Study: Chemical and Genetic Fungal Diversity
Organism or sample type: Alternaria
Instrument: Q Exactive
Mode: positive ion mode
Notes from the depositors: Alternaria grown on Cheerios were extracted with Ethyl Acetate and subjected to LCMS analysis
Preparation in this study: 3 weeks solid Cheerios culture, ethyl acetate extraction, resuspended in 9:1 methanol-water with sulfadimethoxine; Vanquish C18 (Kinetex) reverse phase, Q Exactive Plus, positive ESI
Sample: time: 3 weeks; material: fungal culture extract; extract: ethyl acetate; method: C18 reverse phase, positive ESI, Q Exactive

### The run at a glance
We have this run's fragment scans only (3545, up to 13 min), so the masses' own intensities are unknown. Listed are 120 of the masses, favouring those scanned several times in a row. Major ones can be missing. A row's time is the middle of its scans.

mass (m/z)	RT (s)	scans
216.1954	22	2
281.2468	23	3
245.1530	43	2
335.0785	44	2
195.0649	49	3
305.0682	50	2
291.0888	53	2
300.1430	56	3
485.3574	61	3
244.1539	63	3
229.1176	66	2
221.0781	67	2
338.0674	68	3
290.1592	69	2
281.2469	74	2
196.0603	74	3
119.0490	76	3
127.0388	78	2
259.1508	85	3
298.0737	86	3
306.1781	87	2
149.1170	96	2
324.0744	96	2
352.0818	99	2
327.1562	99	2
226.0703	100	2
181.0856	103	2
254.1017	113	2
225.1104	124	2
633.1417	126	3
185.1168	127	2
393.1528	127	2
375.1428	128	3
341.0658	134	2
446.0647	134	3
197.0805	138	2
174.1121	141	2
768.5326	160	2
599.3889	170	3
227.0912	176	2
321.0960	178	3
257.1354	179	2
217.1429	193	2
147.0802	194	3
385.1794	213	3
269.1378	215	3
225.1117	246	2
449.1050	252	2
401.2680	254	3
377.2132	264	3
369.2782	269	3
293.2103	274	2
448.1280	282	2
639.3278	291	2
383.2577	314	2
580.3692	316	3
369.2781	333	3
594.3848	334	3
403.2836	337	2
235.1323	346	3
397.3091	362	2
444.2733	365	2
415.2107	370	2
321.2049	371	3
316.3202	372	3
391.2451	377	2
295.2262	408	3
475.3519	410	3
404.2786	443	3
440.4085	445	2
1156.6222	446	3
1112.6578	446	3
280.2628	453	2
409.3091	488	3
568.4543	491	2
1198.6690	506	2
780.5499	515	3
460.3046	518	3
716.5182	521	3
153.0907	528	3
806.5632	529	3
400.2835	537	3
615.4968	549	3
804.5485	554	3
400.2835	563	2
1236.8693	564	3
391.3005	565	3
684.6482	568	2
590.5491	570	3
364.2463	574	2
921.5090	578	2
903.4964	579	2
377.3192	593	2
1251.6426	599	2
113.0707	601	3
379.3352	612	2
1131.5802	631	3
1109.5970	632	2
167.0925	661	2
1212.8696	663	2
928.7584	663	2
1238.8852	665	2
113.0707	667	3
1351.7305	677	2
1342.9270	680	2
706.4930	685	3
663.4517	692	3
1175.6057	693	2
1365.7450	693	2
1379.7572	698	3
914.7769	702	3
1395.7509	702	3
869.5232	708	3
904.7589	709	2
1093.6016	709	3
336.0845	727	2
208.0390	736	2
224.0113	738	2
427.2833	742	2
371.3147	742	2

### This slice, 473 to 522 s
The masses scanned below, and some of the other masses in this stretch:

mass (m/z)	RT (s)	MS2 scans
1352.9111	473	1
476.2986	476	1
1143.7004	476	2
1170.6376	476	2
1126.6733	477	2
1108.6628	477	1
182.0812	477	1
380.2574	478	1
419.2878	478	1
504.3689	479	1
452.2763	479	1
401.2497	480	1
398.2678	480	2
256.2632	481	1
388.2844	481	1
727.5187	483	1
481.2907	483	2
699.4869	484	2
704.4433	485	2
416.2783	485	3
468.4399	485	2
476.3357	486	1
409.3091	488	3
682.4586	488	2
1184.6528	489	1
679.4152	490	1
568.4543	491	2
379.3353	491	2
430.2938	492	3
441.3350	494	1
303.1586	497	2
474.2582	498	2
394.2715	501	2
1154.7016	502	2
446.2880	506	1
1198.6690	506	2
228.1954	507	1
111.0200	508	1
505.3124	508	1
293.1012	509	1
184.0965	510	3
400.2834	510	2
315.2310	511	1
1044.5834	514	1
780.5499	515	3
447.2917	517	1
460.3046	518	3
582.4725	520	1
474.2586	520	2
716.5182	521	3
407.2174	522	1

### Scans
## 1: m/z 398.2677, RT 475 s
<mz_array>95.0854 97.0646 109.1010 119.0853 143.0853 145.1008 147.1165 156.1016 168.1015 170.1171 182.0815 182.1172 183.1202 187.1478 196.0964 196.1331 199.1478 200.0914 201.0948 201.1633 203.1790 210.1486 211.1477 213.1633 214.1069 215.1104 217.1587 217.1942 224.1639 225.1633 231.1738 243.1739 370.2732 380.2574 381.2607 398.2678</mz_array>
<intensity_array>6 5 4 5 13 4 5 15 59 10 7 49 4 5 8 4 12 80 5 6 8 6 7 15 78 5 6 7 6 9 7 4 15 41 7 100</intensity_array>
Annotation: Best ion formula, uncertain: C25H36NO3+.
Peak assignments: m/z 95.0854 C7H11+; m/z 97.0646 C6H9O+; m/z 109.1010 C8H13+; m/z 119.0853 C9H11+; m/z 143.0853 C11H11+; m/z 145.1008 C11H13+; m/z 147.1165 C11H15+; m/z 156.1016 C8H14NO2+; m/z 168.1015 C9H14NO2+; m/z 170.1171 C9H16NO2+; m/z 182.0815 C9H12NO3+; m/z 182.1172 C10H16NO2+; m/z 187.1478 C14H19+; m/z 196.0964 C10H14NO3+; m/z 196.1331 C11H18NO2+; m/z 199.1478 C15H19+; m/z 201.1633 C15H21+; m/z 203.1790 C15H23+; m/z 210.1486 C12H20NO2+; m/z 211.1477 C16H19+; m/z 213.1633 C16H21+; m/z 217.1587 C15H21O+; m/z 217.1942 C16H25+; m/z 224.1639 C13H22NO2+; m/z 225.1633 C17H21+; m/z 231.1738 C16H23O+; m/z 243.1739 C17H23O+; m/z 370.2732 C24H36NO2+ (CO lost); m/z 380.2574 C25H34NO2+ (H2O lost); m/z 398.2678 precursor
Structure candidates, most likely first: 0.14 CC1CC(C)C2C(C=CC(C3(C)OC3C)C2C(=O)C2=C(O)C(C(C)C)N(C)C2=O)C1 as [M+H-H2O]+; 0.04 CC=C(C)C1C(C)=CC2C=CCC(C)C2C1C(O)=C1C(=O)C(C(C)C)N(C)C1=O as [M+H]+ (in silico); 0.82 other

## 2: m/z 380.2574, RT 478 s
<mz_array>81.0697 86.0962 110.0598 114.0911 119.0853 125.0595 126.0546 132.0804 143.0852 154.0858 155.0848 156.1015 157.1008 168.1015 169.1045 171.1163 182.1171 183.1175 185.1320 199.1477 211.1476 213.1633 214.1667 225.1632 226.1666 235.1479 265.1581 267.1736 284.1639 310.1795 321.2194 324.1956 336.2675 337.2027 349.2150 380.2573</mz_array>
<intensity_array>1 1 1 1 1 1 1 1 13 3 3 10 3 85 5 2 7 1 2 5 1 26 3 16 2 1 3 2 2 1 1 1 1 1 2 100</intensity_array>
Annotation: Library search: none. Ranked ion formulas (unconfirmed): C25H34NO2+, score 0.76. Top candidate: [M+H]+ of C25H33NO2. Assuming C25H34NO2+: peaks explained: 225.1632 C17H21+, 213.1633 C16H21+, 199.1477 C15H19+, 182.1171 C10H16NO2+, 168.1015 C9H14NO2+, 156.1015 C8H14NO2+, 143.0852 C11H11+.

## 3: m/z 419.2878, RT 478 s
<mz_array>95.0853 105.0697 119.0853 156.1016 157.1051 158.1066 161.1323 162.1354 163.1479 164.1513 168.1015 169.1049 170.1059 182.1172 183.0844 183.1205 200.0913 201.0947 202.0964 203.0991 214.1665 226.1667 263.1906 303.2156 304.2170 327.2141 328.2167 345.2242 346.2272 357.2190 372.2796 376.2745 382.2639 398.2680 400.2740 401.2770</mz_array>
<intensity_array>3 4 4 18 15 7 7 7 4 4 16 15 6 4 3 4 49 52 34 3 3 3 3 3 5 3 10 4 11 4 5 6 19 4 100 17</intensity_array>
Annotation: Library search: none. Formula: undetermined. By mass alone: 161.1323 C12H17+, 156.1016 C8H14NO2+.

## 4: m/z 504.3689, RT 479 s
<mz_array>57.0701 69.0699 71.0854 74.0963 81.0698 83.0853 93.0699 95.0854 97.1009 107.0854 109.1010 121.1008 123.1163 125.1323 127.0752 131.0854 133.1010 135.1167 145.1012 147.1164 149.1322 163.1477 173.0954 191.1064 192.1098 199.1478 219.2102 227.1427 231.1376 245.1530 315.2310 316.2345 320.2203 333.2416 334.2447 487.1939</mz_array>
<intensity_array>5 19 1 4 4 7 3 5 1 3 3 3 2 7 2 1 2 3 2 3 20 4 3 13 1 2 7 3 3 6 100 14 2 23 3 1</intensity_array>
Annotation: C30H50NO5+; most likely C30H46O5 as [M+NH4]+. No structure assigned.
Peak assignments: m/z 57.0701 C4H9+; m/z 69.0699 C5H9+; m/z 83.0853 C6H11+; m/z 95.0854 C7H11+; m/z 125.1323 C9H17+; m/z 149.1322 C11H17+; m/z 191.1064 C12H15O2+; m/z 219.2102 C16H27+; m/z 245.1530 C16H21O2+; m/z 315.2310 C21H31O2+; m/z 333.2416 C21H33O3+

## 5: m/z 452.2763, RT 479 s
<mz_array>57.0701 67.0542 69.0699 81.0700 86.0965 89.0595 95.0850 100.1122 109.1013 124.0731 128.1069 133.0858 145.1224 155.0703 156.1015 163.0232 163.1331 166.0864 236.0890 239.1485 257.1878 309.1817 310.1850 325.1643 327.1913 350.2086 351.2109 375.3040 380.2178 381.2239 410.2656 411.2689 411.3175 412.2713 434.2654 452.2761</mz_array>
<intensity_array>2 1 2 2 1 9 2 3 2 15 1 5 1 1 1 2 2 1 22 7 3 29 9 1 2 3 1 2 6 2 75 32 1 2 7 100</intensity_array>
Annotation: C26H39NNaO4+; most likely C26H39NO4 as [M+Na]+. No structure assigned.
Peak assignments: m/z 124.0731 C5H11NNaO+; m/z 236.0890 C10H15NNaO4+; m/z 309.1817 C19H26NaO2+; m/z 380.2178 C22H31NNaO3+ (C4H8O lost); m/z 410.2656 C24H37NNaO3+ (C2H2O lost); m/z 434.2654 C26H37NNaO3+ (H2O lost); m/z 452.2761 precursor

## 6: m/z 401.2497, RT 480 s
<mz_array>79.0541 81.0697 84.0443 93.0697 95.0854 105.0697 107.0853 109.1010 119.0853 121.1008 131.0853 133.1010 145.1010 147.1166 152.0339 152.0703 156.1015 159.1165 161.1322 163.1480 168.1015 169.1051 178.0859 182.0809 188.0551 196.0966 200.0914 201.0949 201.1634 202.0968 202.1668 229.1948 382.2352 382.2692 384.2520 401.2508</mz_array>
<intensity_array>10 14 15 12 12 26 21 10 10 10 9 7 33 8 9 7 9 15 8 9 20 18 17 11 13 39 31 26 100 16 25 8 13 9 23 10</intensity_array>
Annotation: C24H34NO4+; most likely C24H33NO4 as [M+H]+. No structure assigned. What was isolated is the M+1 isotope of that ion.

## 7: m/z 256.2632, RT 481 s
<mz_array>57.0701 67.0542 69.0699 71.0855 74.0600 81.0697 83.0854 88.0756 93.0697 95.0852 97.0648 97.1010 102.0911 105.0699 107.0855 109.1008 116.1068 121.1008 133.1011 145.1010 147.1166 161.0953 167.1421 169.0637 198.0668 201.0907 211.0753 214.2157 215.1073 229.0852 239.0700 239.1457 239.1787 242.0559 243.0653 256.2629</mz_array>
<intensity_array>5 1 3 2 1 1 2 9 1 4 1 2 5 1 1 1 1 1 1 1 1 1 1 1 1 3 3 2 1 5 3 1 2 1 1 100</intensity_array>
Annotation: Tentatively Palmitamide, CCCCCCCCCCCCCCCC(N)=O or a related isomer (C16H33NO, [M+H]+). Likely class: Fatty Acyls.
Peak assignments: m/z 57.0701 C4H9+; m/z 67.0542 C5H7+; m/z 69.0699 C5H9+; m/z 71.0855 C5H11+; m/z 74.0600 C3H8NO+; m/z 81.0697 C6H9+; m/z 83.0854 C6H11+; m/z 88.0756 C4H10NO+; m/z 93.0697 C7H9+; m/z 95.0852 C7H11+; m/z 97.0648 C6H9O+; m/z 97.1010 C7H13+; m/z 102.0911 C5H12NO+; m/z 107.0855 C8H11+; m/z 109.1008 C8H13+; m/z 116.1068 C6H14NO+; m/z 121.1008 C9H13+; m/z 214.2157 C13H28NO+ (C3H6 lost); m/z 256.2629 precursor

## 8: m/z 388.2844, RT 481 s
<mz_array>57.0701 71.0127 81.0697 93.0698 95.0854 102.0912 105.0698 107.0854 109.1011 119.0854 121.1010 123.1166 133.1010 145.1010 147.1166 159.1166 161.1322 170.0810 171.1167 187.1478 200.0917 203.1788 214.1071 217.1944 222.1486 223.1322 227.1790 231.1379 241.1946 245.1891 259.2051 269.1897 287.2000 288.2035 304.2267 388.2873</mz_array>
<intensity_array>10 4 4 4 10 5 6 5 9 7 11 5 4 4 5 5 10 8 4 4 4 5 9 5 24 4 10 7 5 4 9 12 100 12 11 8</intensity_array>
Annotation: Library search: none. Ranked ion formulas (unconfirmed): C24H38NO3+, score 0.81. Top candidate: [M+H]+ of C24H37NO3. Assuming C24H38NO3+: assigned product ions: 304.2267 C19H30NO2+, 287.2000 C19H27O2+, 269.1897 C19H25O+, 259.2051 C18H27O+, 245.1891 C17H25O+, 241.1946 C18H25+, 231.1379 C15H19O2+, 227.1790 C17H23+, 223.1322 C13H19O3+, 222.1486 C13H20NO2+, 217.1944 C16H25+, 203.1788 C15H23+, 170.0810 C8H12NO3+, 161.1322 C12H17+, 159.1166 C12H15+, 147.1166 C11H15+, 145.1010 C11H13+, 123.1166 C9H15+, 121.1010 C9H13+, 119.0854 C9H11+, 109.1011 C8H13+, 107.0854 C8H11+, 105.0698 C8H9+, 102.0912 C5H12NO+, 95.0854 C7H11+, 81.0697 C6H9+, 71.0127 C3H3O2+, 57.0701 C4H9+.

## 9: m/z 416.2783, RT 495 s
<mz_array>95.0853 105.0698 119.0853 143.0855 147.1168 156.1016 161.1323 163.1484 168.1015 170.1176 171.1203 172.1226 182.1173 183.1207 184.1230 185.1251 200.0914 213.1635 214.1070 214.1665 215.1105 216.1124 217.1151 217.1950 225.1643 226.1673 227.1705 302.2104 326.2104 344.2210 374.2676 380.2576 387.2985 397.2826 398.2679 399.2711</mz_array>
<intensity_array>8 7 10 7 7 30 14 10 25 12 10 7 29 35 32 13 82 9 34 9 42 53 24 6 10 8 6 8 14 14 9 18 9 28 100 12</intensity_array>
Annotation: C25H38NO4+; most likely C25H37NO4 as [M+H]+. No structure assigned.
Peak assignments: m/z 95.0853 C7H11+; m/z 105.0698 C8H9+; m/z 119.0853 C9H11+; m/z 143.0855 C11H11+; m/z 147.1168 C11H15+; m/z 156.1016 C8H14NO2+; m/z 161.1323 C12H17+; m/z 163.1484 C12H19+; m/z 168.1015 C9H14NO2+; m/z 170.1176 C9H16NO2+; m/z 182.1173 C10H16NO2+; m/z 200.0914 C9H14NO4+; m/z 213.1635 C16H21+; m/z 214.1070 C10H16NO4+; m/z 217.1950 C16H25+; m/z 302.2104 C19H28NO2+; m/z 326.2104 C21H28NO2+ (C4H10O2 lost); m/z 344.2210 C21H30NO3+ (C4H8O lost); m/z 374.2676 C23H36NO3+ (C2H2O lost); m/z 380.2576 C25H34NO2+ (2 H2O lost); m/z 398.2679 C25H36NO3+ (H2O lost)
Structure candidates for C25H37NO4 [M+H]+, most likely first: 0.35 CC1CC(C)C2C(C=CC(C3(C)OC3C)C2C(=O)C2=C(O)C(C(C)C)N(C)C2=O)C1; 0.65 other

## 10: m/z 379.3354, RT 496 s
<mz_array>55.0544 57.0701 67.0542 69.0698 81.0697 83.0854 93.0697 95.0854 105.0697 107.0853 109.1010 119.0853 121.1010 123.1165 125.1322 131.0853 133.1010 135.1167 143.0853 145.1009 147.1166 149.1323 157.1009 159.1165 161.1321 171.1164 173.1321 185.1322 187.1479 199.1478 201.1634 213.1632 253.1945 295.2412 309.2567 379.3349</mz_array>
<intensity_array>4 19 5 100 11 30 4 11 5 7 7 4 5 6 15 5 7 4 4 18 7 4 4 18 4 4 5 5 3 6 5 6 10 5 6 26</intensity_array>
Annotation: Composition C28H43+; not identified further. Likely class: Steroids and steroid derivatives.
Peak assignments: m/z 55.0544 C4H7+; m/z 57.0701 C4H9+; m/z 67.0542 C5H7+; m/z 69.0698 C5H9+; m/z 81.0697 C6H9+; m/z 83.0854 C6H11+; m/z 93.0697 C7H9+; m/z 95.0854 C7H11+; m/z 105.0697 C8H9+; m/z 107.0853 C8H11+; m/z 109.1010 C8H13+; m/z 119.0853 C9H11+; m/z 121.1010 C9H13+; m/z 123.1165 C9H15+; m/z 125.1322 C9H17+; m/z 131.0853 C10H11+; m/z 133.1010 C10H13+; m/z 145.1009 C11H13+; m/z 147.1166 C11H15+; m/z 149.1323 C11H17+; m/z 157.1009 C12H13+; m/z 159.1165 C12H15+; m/z 161.1321 C12H17+; m/z 173.1321 C13H17+; m/z 185.1322 C14H17+; m/z 199.1478 C15H19+; m/z 201.1634 C15H21+; m/z 213.1632 C16H21+; m/z 253.1945 C19H25+; m/z 295.2412 C22H31+ (C6H12 lost); m/z 309.2567 C23H33+ (C5H10 lost); m/z 379.3349 precursor
Structure candidates, most likely first: 0.26 Ergosterol, CC(C)C(C)C=CC(C)C1CCC2C3=CC=C4CC(O)CCC4(C)C3CCC21C as [M+H-H2O]+; 0.08 CC(C)C(C)C=CC(C)C1CCC2C3C(O)C=C4CC(O)CCC4(C)C3CCC12C as [M+H-2H2O]+; 0.04 CC1=C(C=CC2=CCCC3(C)C2CCC3C(C)C=CC(C)C(C)C)CC(O)CC1 as [M+H-H2O]+; 0.03 ergosta-7,22-diene-3beta,6beta-diol, CC(C)C(C)C=CC(C)C1CCC2C3=CC(O)C4CC(O)CCC4(C)C3CCC21C as [M+H-2H2O]+; 0.59 other

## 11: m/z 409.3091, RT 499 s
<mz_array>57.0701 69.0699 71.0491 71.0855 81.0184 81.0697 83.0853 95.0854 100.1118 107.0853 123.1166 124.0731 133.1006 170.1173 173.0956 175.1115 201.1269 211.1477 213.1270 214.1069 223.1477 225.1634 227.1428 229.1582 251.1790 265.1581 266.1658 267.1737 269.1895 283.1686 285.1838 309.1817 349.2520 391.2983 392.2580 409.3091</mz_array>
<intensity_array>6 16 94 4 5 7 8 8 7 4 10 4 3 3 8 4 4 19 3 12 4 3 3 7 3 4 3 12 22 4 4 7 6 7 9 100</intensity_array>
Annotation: Composition C28H41O2+; not identified further. Likely class: Steroids and steroid derivatives.
Peak assignments: m/z 57.0701 C4H9+; m/z 69.0699 C5H9+; m/z 71.0491 C4H7O+; m/z 71.0855 C5H11+; m/z 81.0697 C6H9+; m/z 83.0853 C6H11+; m/z 95.0854 C7H11+; m/z 107.0853 C8H11+; m/z 123.1166 C9H15+; m/z 173.0956 C12H13O+; m/z 175.1115 C12H15O+; m/z 211.1477 C16H19+; m/z 229.1582 C16H21O+; m/z 265.1581 C19H21O+; m/z 267.1737 C19H23O+; m/z 269.1895 C19H25O+; m/z 349.2520 C25H33O+ (C3H8O lost); m/z 391.2983 C28H39O+ (H2O lost); m/z 409.3091 precursor

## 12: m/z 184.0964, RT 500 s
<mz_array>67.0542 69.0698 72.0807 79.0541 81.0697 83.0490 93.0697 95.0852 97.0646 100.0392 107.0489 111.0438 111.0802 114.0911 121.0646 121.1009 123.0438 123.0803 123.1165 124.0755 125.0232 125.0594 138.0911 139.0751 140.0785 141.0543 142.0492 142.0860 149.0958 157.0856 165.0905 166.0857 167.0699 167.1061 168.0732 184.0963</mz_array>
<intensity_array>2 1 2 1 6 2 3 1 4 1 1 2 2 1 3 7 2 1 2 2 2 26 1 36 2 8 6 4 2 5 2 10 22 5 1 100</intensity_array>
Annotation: C9H14NO3+; most likely C9H13NO3 as [M+H]+. No structure assigned.
Peak assignments: m/z 67.0542 C5H7+; m/z 72.0807 C4H10N+; m/z 81.0697 C6H9+; m/z 83.0490 C5H7O+; m/z 93.0697 C7H9+ (C2H5NO3 lost); m/z 97.0646 C6H9O+ (C3H5NO2 lost); m/z 111.0438 C6H7O2+ (C3H7NO lost); m/z 111.0802 C7H11O+ (C2H3NO2 lost); m/z 121.0646 C8H9O+ (CH5NO2 lost); m/z 123.0438 C7H7O2+ (C2H7NO lost); m/z 124.0755 C7H10NO+ (C2H4O2 lost); m/z 125.0232 C6H5O3+ (C3H9N lost); m/z 125.0594 C7H9O2+ (C2H5NO lost); m/z 139.0751 C8H11O2+ (CH3NO lost); m/z 141.0543 C7H9O3+ (C2H5N lost); m/z 142.0492 C6H8NO3+ (C3H6 lost); m/z 142.0860 C7H12NO2+ (C2H2O lost); m/z 157.0856 C8H13O3+ (HCN lost); m/z 166.0857 C9H12NO2+ (H2O lost); m/z 167.0699 C9H11O3+ (NH3 lost); m/z 184.0963 precursor
Structure candidates for C9H13NO3 [M+H]+, most likely first: 0.15 3-Aipta, CC(=O)C1=C(O)C(C(C)C)NC1=O; 0.85 other

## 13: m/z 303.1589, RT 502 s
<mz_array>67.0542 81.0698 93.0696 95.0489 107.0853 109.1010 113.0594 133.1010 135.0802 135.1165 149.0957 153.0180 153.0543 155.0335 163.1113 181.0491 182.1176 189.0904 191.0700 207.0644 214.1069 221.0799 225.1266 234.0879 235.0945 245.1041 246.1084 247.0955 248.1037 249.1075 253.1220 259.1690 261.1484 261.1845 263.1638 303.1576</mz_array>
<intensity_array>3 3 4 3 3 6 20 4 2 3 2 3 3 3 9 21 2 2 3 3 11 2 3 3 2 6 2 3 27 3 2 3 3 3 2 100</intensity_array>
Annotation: Composition C18H23O4+; not identified further.
Peak assignments: m/z 67.0542 C5H7+; m/z 81.0698 C6H9+; m/z 93.0696 C7H9+; m/z 95.0489 C6H7O+; m/z 107.0853 C8H11+; m/z 109.1010 C8H13+; m/z 113.0594 C6H9O2+; m/z 133.1010 C10H13+; m/z 135.0802 C9H11O+; m/z 135.1165 C10H15+; m/z 149.0957 C10H13O+; m/z 153.0180 C7H5O4+; m/z 153.0543 C8H9O3+; m/z 155.0335 C7H7O4+; m/z 163.1113 C11H15O+; m/z 181.0491 C9H9O4+; m/z 189.0904 C12H13O2+; m/z 191.0700 C11H11O3+; m/z 207.0644 C11H11O4+ (C7H12 lost); m/z 221.0799 C12H13O4+ (C6H10 lost); m/z 225.1266 C16H17O+ (C2H6O3 lost); m/z 234.0879 C13H14O4+•; m/z 247.0955 C14H15O4+ (C4H8 lost); m/z 248.1037 C14H16O4+•; m/z 253.1220 C17H17O2+; m/z 259.1690 C17H23O2+ (CO2 lost); m/z 261.1484 C16H21O3+ (C2H2O lost); m/z 303.1576 precursor

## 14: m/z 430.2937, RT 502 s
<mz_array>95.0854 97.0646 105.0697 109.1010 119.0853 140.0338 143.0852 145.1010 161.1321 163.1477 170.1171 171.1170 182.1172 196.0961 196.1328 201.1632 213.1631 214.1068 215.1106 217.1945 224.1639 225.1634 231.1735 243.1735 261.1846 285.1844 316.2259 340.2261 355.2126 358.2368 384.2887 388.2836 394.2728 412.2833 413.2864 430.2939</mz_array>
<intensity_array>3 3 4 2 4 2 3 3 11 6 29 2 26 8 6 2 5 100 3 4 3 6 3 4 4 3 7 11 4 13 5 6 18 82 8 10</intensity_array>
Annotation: C26H39NO4, [M+H]+, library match (level 2). SMILES CCC(C)c1c(O)c(C(=O)C2C3C(C)CC(C)CC3C=CC2C2(C)OC2C)c(O)n1C A positional isomer or stereoisomer could give the same spectrum.
Peak assignments: m/z 95.0854 C7H11+; m/z 97.0646 C6H9O+; m/z 105.0697 C8H9+; m/z 109.1010 C8H13+; m/z 119.0853 C9H11+; m/z 140.0338 C6H6NO3+; m/z 143.0852 C11H11+; m/z 145.1010 C11H13+; m/z 161.1321 C12H17+; m/z 163.1477 C12H19+; m/z 170.1171 C9H16NO2+ (*c1c(O)c(C(C)CC)n(C)c1O); m/z 171.1170 C13H15+; m/z 182.1172 C10H16NO2+; m/z 196.0961 C10H14NO3+ (*C(=O)c1c(O)c(C(C)CC)n(C)c1O); m/z 196.1328 C11H18NO2+; m/z 201.1632 C15H21+; m/z 213.1631 C16H21+; m/z 214.1068 C10H16NO4+; m/z 217.1945 C16H25+; m/z 224.1639 C13H22NO2+; m/z 225.1634 C17H21+; m/z 231.1735 C16H23O+; m/z 243.1735 C17H23O+; m/z 261.1846 C17H25O2+ (*C(=O)C1C2C(C)CC(C)CC2C=CC1C1(C)OC1C); m/z 285.1844 C19H25O2+; m/z 316.2259 C20H30NO2+; m/z 340.2261 C22H30NO2+ (C4H10O2 lost); m/z 358.2368 C22H32NO3+ (*C1C=CC2CC(C)CC(C)C2C1C(=O)c1c(O)c(C(C)CC)n(C)c1O); m/z 384.2887 C25H38NO2+ (CH2O2 lost); m/z 388.2836 C24H38NO3+ (C2H2O lost); m/z 394.2728 C26H36NO2+ (2 H2O lost); m/z 412.2833 C26H38NO3+ (H2O lost); m/z 430.2939 precursor

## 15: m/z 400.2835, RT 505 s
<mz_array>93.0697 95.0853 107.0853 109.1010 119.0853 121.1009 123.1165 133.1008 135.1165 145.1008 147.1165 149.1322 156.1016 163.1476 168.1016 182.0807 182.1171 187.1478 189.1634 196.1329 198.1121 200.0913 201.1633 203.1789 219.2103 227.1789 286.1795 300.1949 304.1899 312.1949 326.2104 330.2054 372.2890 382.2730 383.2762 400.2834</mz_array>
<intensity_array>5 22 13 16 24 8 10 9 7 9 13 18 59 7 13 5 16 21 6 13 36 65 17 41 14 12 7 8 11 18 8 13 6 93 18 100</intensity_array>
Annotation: C25H38NO3+; most likely C25H37NO3 as [M+H]+. No structure assigned.
Peak assignments: m/z 93.0697 C7H9+; m/z 95.0853 C7H11+; m/z 107.0853 C8H11+; m/z 109.1010 C8H13+; m/z 119.0853 C9H11+; m/z 121.1009 C9H13+; m/z 123.1165 C9H15+; m/z 133.1008 C10H13+; m/z 135.1165 C10H15+; m/z 145.1008 C11H13+; m/z 147.1165 C11H15+; m/z 149.1322 C11H17+; m/z 156.1016 C8H14NO2+; m/z 163.1476 C12H19+; m/z 168.1016 C9H14NO2+; m/z 182.0807 C9H12NO3+; m/z 182.1171 C10H16NO2+; m/z 187.1478 C14H19+; m/z 189.1634 C14H21+; m/z 196.1329 C11H18NO2+; m/z 198.1121 C10H16NO3+; m/z 201.1633 C15H21+; m/z 203.1789 C15H23+; m/z 219.2103 C16H27+; m/z 227.1789 C17H23+; m/z 286.1795 C18H24NO2+; m/z 300.1949 C19H26NO2+; m/z 304.1899 C18H26NO3+ (C7H12 lost); m/z 312.1949 C20H26NO2+ (C5H12O lost); m/z 326.2104 C21H28NO2+ (C4H10O lost); m/z 330.2054 C20H28NO3+ (C5H10 lost); m/z 372.2890 C24H38NO2+ (CO lost); m/z 382.2730 C25H36NO2+ (H2O lost); m/z 400.2834 precursor
Structure candidates for C25H37NO3 [M+H]+, most likely first: 0.42 CC=C(C)C1C(C)=CC2CCCC(C)C2C1C(=O)C1=C(O)C(C(C)C)N(C)C1=O; 0.04 CC=C(C)C1C(C)=CC2CCCC(C)C2C1C(O)=C1C(=O)NC(C(C)CC)C1=O (in silico); 0.54 other

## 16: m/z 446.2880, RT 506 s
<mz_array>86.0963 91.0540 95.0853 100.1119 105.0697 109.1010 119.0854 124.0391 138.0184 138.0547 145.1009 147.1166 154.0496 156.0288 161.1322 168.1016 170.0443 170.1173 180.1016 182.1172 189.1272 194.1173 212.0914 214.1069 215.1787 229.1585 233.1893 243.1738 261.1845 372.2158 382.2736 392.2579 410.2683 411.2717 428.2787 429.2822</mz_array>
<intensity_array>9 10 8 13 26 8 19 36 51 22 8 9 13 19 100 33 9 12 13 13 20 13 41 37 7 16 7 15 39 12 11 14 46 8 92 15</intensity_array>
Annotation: Composition C26H40NO5+; not identified further.
Peak assignments: m/z 86.0963 C5H12N+; m/z 91.0540 C7H7+; m/z 95.0853 C7H11+; m/z 100.1119 C6H14N+; m/z 105.0697 C8H9+; m/z 109.1010 C8H13+; m/z 119.0854 C9H11+; m/z 124.0391 C6H6NO2+; m/z 138.0184 C6H4NO3+; m/z 138.0547 C7H8NO2+; m/z 145.1009 C11H13+; m/z 147.1166 C11H15+; m/z 154.0496 C7H8NO3+; m/z 156.0288 C6H6NO4+; m/z 161.1322 C12H17+; m/z 168.1016 C9H14NO2+; m/z 170.0443 C7H8NO4+; m/z 170.1173 C9H16NO2+; m/z 180.1016 C10H14NO2+; m/z 182.1172 C10H16NO2+; m/z 189.1272 C13H17O+; m/z 194.1173 C11H16NO2+; m/z 212.0914 C10H14NO4+; m/z 214.1069 C10H16NO4+; m/z 215.1787 C16H23+; m/z 229.1585 C16H21O+; m/z 233.1893 C16H25O+; m/z 243.1738 C17H23O+; m/z 261.1845 C17H25O2+; m/z 372.2158 C22H30NO4+ (C4H10O lost); m/z 382.2736 C25H36NO2+ (CH2O2 + H2O lost); m/z 392.2579 C26H34NO2+ (3 H2O lost); m/z 410.2683 C26H36NO3+ (2 H2O lost); m/z 428.2787 C26H38NO4+ (H2O lost)

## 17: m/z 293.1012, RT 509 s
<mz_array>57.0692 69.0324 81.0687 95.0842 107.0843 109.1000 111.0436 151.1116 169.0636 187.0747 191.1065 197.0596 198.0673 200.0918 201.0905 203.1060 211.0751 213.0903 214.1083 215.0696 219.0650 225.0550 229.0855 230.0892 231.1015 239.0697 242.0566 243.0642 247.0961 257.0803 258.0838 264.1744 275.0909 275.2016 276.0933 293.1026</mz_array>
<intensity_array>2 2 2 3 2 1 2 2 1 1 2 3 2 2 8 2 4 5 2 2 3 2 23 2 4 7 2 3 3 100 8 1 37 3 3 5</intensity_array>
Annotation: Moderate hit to Altenuene, COc1cc(O)c2c(c1)C1=CC(O)C(O)CC1(C)OC2=O; C15H16O6 as [M+H]+. The formula is firmer than the structure. (Organoheterocyclic compounds / Benzopyrans).
Peak assignments: m/z 69.0324 C4H5O+; m/z 169.0636 C12H9O+; m/z 191.1065 C12H15O2+; m/z 197.0596 C13H9O2+; m/z 201.0905 C13H13O2+ (C2H4O4 lost); m/z 203.1060 C13H15O2+ (C2H2O4 lost); m/z 211.0751 C14H11O2+; m/z 213.0903 C14H13O2+ (CH4O4 lost); m/z 215.0696 C13H11O3+ (C2H6O3 lost); m/z 225.0550 C14H9O3+; m/z 229.0855 C14H13O3+ (CH2O2 + H2O lost); m/z 231.1015 C14H15O3+ (CH2O3 lost); m/z 239.0697 C15H11O3+ (3 H2O lost); m/z 257.0803 C15H13O4+ (2 H2O lost); m/z 275.0909 C15H15O5+ (H2O lost); m/z 293.1026 precursor

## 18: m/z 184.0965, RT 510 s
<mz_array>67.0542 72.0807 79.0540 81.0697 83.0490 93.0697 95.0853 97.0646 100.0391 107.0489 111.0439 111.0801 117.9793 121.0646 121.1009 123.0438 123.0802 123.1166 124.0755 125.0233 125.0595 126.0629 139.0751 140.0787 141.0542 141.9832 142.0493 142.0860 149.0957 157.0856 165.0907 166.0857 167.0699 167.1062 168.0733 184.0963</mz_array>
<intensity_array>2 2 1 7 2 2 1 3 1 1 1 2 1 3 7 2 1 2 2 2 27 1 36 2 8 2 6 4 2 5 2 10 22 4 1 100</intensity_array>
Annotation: C9H14NO3+; most likely C9H13NO3 as [M+H]+. No structure assigned.
Peak assignments: m/z 67.0542 C5H7+; m/z 72.0807 C4H10N+; m/z 81.0697 C6H9+; m/z 83.0490 C5H7O+; m/z 93.0697 C7H9+ (C2H5NO3 lost); m/z 97.0646 C6H9O+ (C3H5NO2 lost); m/z 111.0439 C6H7O2+ (C3H7NO lost); m/z 111.0801 C7H11O+ (C2H3NO2 lost); m/z 121.0646 C8H9O+ (CH5NO2 lost); m/z 123.0438 C7H7O2+ (C2H7NO lost); m/z 124.0755 C7H10NO+ (C2H4O2 lost); m/z 125.0233 C6H5O3+ (C3H9N lost); m/z 125.0595 C7H9O2+ (C2H5NO lost); m/z 139.0751 C8H11O2+ (CH3NO lost); m/z 141.0542 C7H9O3+ (C2H5N lost); m/z 142.0493 C6H8NO3+ (C3H6 lost); m/z 142.0860 C7H12NO2+ (C2H2O lost); m/z 157.0856 C8H13O3+ (HCN lost); m/z 166.0857 C9H12NO2+ (H2O lost); m/z 167.0699 C9H11O3+ (NH3 lost); m/z 184.0963 precursor
Structure candidates for C9H13NO3 [M+H]+, most likely first: 0.15 3-Aipta, CC(=O)C1=C(O)C(C(C)C)NC1=O; 0.85 other

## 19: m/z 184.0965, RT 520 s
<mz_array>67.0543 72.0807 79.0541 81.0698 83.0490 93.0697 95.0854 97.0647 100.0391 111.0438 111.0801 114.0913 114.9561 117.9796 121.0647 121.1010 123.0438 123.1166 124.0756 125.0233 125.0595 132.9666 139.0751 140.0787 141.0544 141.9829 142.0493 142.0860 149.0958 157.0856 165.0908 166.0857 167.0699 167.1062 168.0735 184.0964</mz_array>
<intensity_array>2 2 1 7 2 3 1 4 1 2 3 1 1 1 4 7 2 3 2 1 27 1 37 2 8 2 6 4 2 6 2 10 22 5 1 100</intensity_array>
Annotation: C9H14NO3+; most likely C9H13NO3 as [M+H]+. No structure assigned.
Peak assignments: m/z 67.0543 C5H7+; m/z 72.0807 C4H10N+; m/z 81.0698 C6H9+; m/z 83.0490 C5H7O+; m/z 93.0697 C7H9+ (C2H5NO3 lost); m/z 97.0647 C6H9O+ (C3H5NO2 lost); m/z 111.0438 C6H7O2+ (C3H7NO lost); m/z 111.0801 C7H11O+ (C2H3NO2 lost); m/z 121.0647 C8H9O+ (CH5NO2 lost); m/z 123.0438 C7H7O2+ (C2H7NO lost); m/z 124.0756 C7H10NO+ (C2H4O2 lost); m/z 125.0595 C7H9O2+ (C2H5NO lost); m/z 139.0751 C8H11O2+ (CH3NO lost); m/z 141.0544 C7H9O3+ (C2H5N lost); m/z 142.0493 C6H8NO3+ (C3H6 lost); m/z 142.0860 C7H12NO2+ (C2H2O lost); m/z 157.0856 C8H13O3+ (HCN lost); m/z 166.0857 C9H12NO2+ (H2O lost); m/z 167.0699 C9H11O3+ (NH3 lost); m/z 184.0964 precursor
Structure candidates for C9H13NO3 [M+H]+, most likely first: 0.15 3-Aipta, CC(=O)C1=C(O)C(C(C)C)NC1=O; 0.85 other

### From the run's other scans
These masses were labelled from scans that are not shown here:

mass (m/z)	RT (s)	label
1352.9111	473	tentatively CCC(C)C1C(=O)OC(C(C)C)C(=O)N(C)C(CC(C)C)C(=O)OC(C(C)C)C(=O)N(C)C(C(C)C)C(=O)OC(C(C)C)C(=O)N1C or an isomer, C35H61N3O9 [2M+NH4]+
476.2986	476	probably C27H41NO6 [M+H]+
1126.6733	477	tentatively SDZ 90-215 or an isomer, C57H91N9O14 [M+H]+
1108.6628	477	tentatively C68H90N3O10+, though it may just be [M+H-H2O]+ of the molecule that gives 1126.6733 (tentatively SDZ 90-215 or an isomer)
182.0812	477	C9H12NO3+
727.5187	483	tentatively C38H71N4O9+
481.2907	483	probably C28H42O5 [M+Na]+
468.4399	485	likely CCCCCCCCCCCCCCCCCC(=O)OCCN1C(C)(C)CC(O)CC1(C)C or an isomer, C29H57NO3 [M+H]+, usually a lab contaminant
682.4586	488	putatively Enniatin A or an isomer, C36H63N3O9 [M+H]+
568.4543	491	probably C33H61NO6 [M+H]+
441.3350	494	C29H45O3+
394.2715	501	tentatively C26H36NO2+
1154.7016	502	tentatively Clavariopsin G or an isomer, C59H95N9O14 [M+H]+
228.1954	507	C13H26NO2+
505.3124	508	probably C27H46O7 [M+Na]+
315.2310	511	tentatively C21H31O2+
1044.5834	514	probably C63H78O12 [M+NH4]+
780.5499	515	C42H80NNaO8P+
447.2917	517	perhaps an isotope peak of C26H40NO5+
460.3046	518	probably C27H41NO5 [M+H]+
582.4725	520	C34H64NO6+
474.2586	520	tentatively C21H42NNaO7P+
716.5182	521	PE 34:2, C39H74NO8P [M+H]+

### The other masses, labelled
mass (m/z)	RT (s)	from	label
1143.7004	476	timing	probably [M+NH4]+ of the molecule that gives 1126.6733 (tentatively SDZ 90-215 or an isomer)
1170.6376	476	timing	probably [M+2Na-H]+ of the molecule that gives 1126.6733 (tentatively SDZ 90-215 or an isomer)
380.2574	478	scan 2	no label
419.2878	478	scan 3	no label
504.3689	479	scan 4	probably C30H46O5 [M+NH4]+
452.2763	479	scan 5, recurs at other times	probably C26H39NO4 [M+Na]+ (perhaps background, or a peak's tail)
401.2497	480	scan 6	perhaps an isotope peak of C24H34NO4+
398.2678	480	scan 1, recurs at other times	tentatively C25H36NO3+ (perhaps background, or a peak's tail)
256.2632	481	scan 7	tentatively Palmitamide or an isomer, C16H33NO [M+H]+, usually a lab contaminant
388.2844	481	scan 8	no label
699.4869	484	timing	probably [M+NH4]+ of the molecule that gives 682.4586 (putatively Enniatin A or an isomer)
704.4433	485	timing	probably [M+Na]+ of the molecule that gives 682.4586 (putatively Enniatin A or an isomer)
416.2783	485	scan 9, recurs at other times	probably C25H37NO4 [M+H]+ (perhaps background, or a peak's tail)
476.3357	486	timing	probably [M+NH4]+ of the molecule that gives 481.2907 (C28H42O5)
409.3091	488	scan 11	C28H41O2+
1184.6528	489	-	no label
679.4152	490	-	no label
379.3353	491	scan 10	C28H43+
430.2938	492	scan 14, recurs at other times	putatively CCC(C)c1c(O)c(C(=O)C2C3C(C)CC(C)CC3C=CC2C2(C)OC2C)c(O)n1C, C26H39NO4 [M+H]+ (perhaps background, or a peak's tail)
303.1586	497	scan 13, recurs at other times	C18H23O4+ (perhaps background, or a peak's tail)
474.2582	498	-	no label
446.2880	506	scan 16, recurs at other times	C26H40NO5+ (perhaps background, or a peak's tail)
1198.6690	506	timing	probably [M+2Na-H]+ of the molecule that gives 1154.7016 (tentatively Clavariopsin G or an isomer)
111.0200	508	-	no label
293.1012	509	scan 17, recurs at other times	tentatively Altenuene or an isomer, C15H16O6 [M+H]+ (perhaps background, or a peak's tail)
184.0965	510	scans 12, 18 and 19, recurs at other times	probably C9H13NO3 [M+H]+ (perhaps background, or a peak's tail)
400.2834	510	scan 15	probably C25H37NO3 [M+H]+
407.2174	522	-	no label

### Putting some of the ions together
- At 477 s, 3 masses probably come from one molecule, tentatively SDZ 90-215 or an isomer (C57H91N9O14): 1126.6733 [M+H]+, 1143.7004 [M+NH4]+ and 1170.6376 [M+2Na-H]+.
- At 483 s, 2 masses probably come from one molecule, C28H42O5: 481.2907 [M+Na]+ and 476.3357 [M+NH4]+.
- At 488 s, 3 masses probably come from one molecule, putatively Enniatin A or an isomer (C36H63N3O9): 682.4586 [M+H]+, 704.4433 [M+Na]+ and 699.4869 [M+NH4]+.
- At 502 s, 2 masses probably come from one molecule, tentatively Clavariopsin G or an isomer (C59H95N9O14): 1154.7016 [M+H]+ and 1198.6690 [M+2Na-H]+.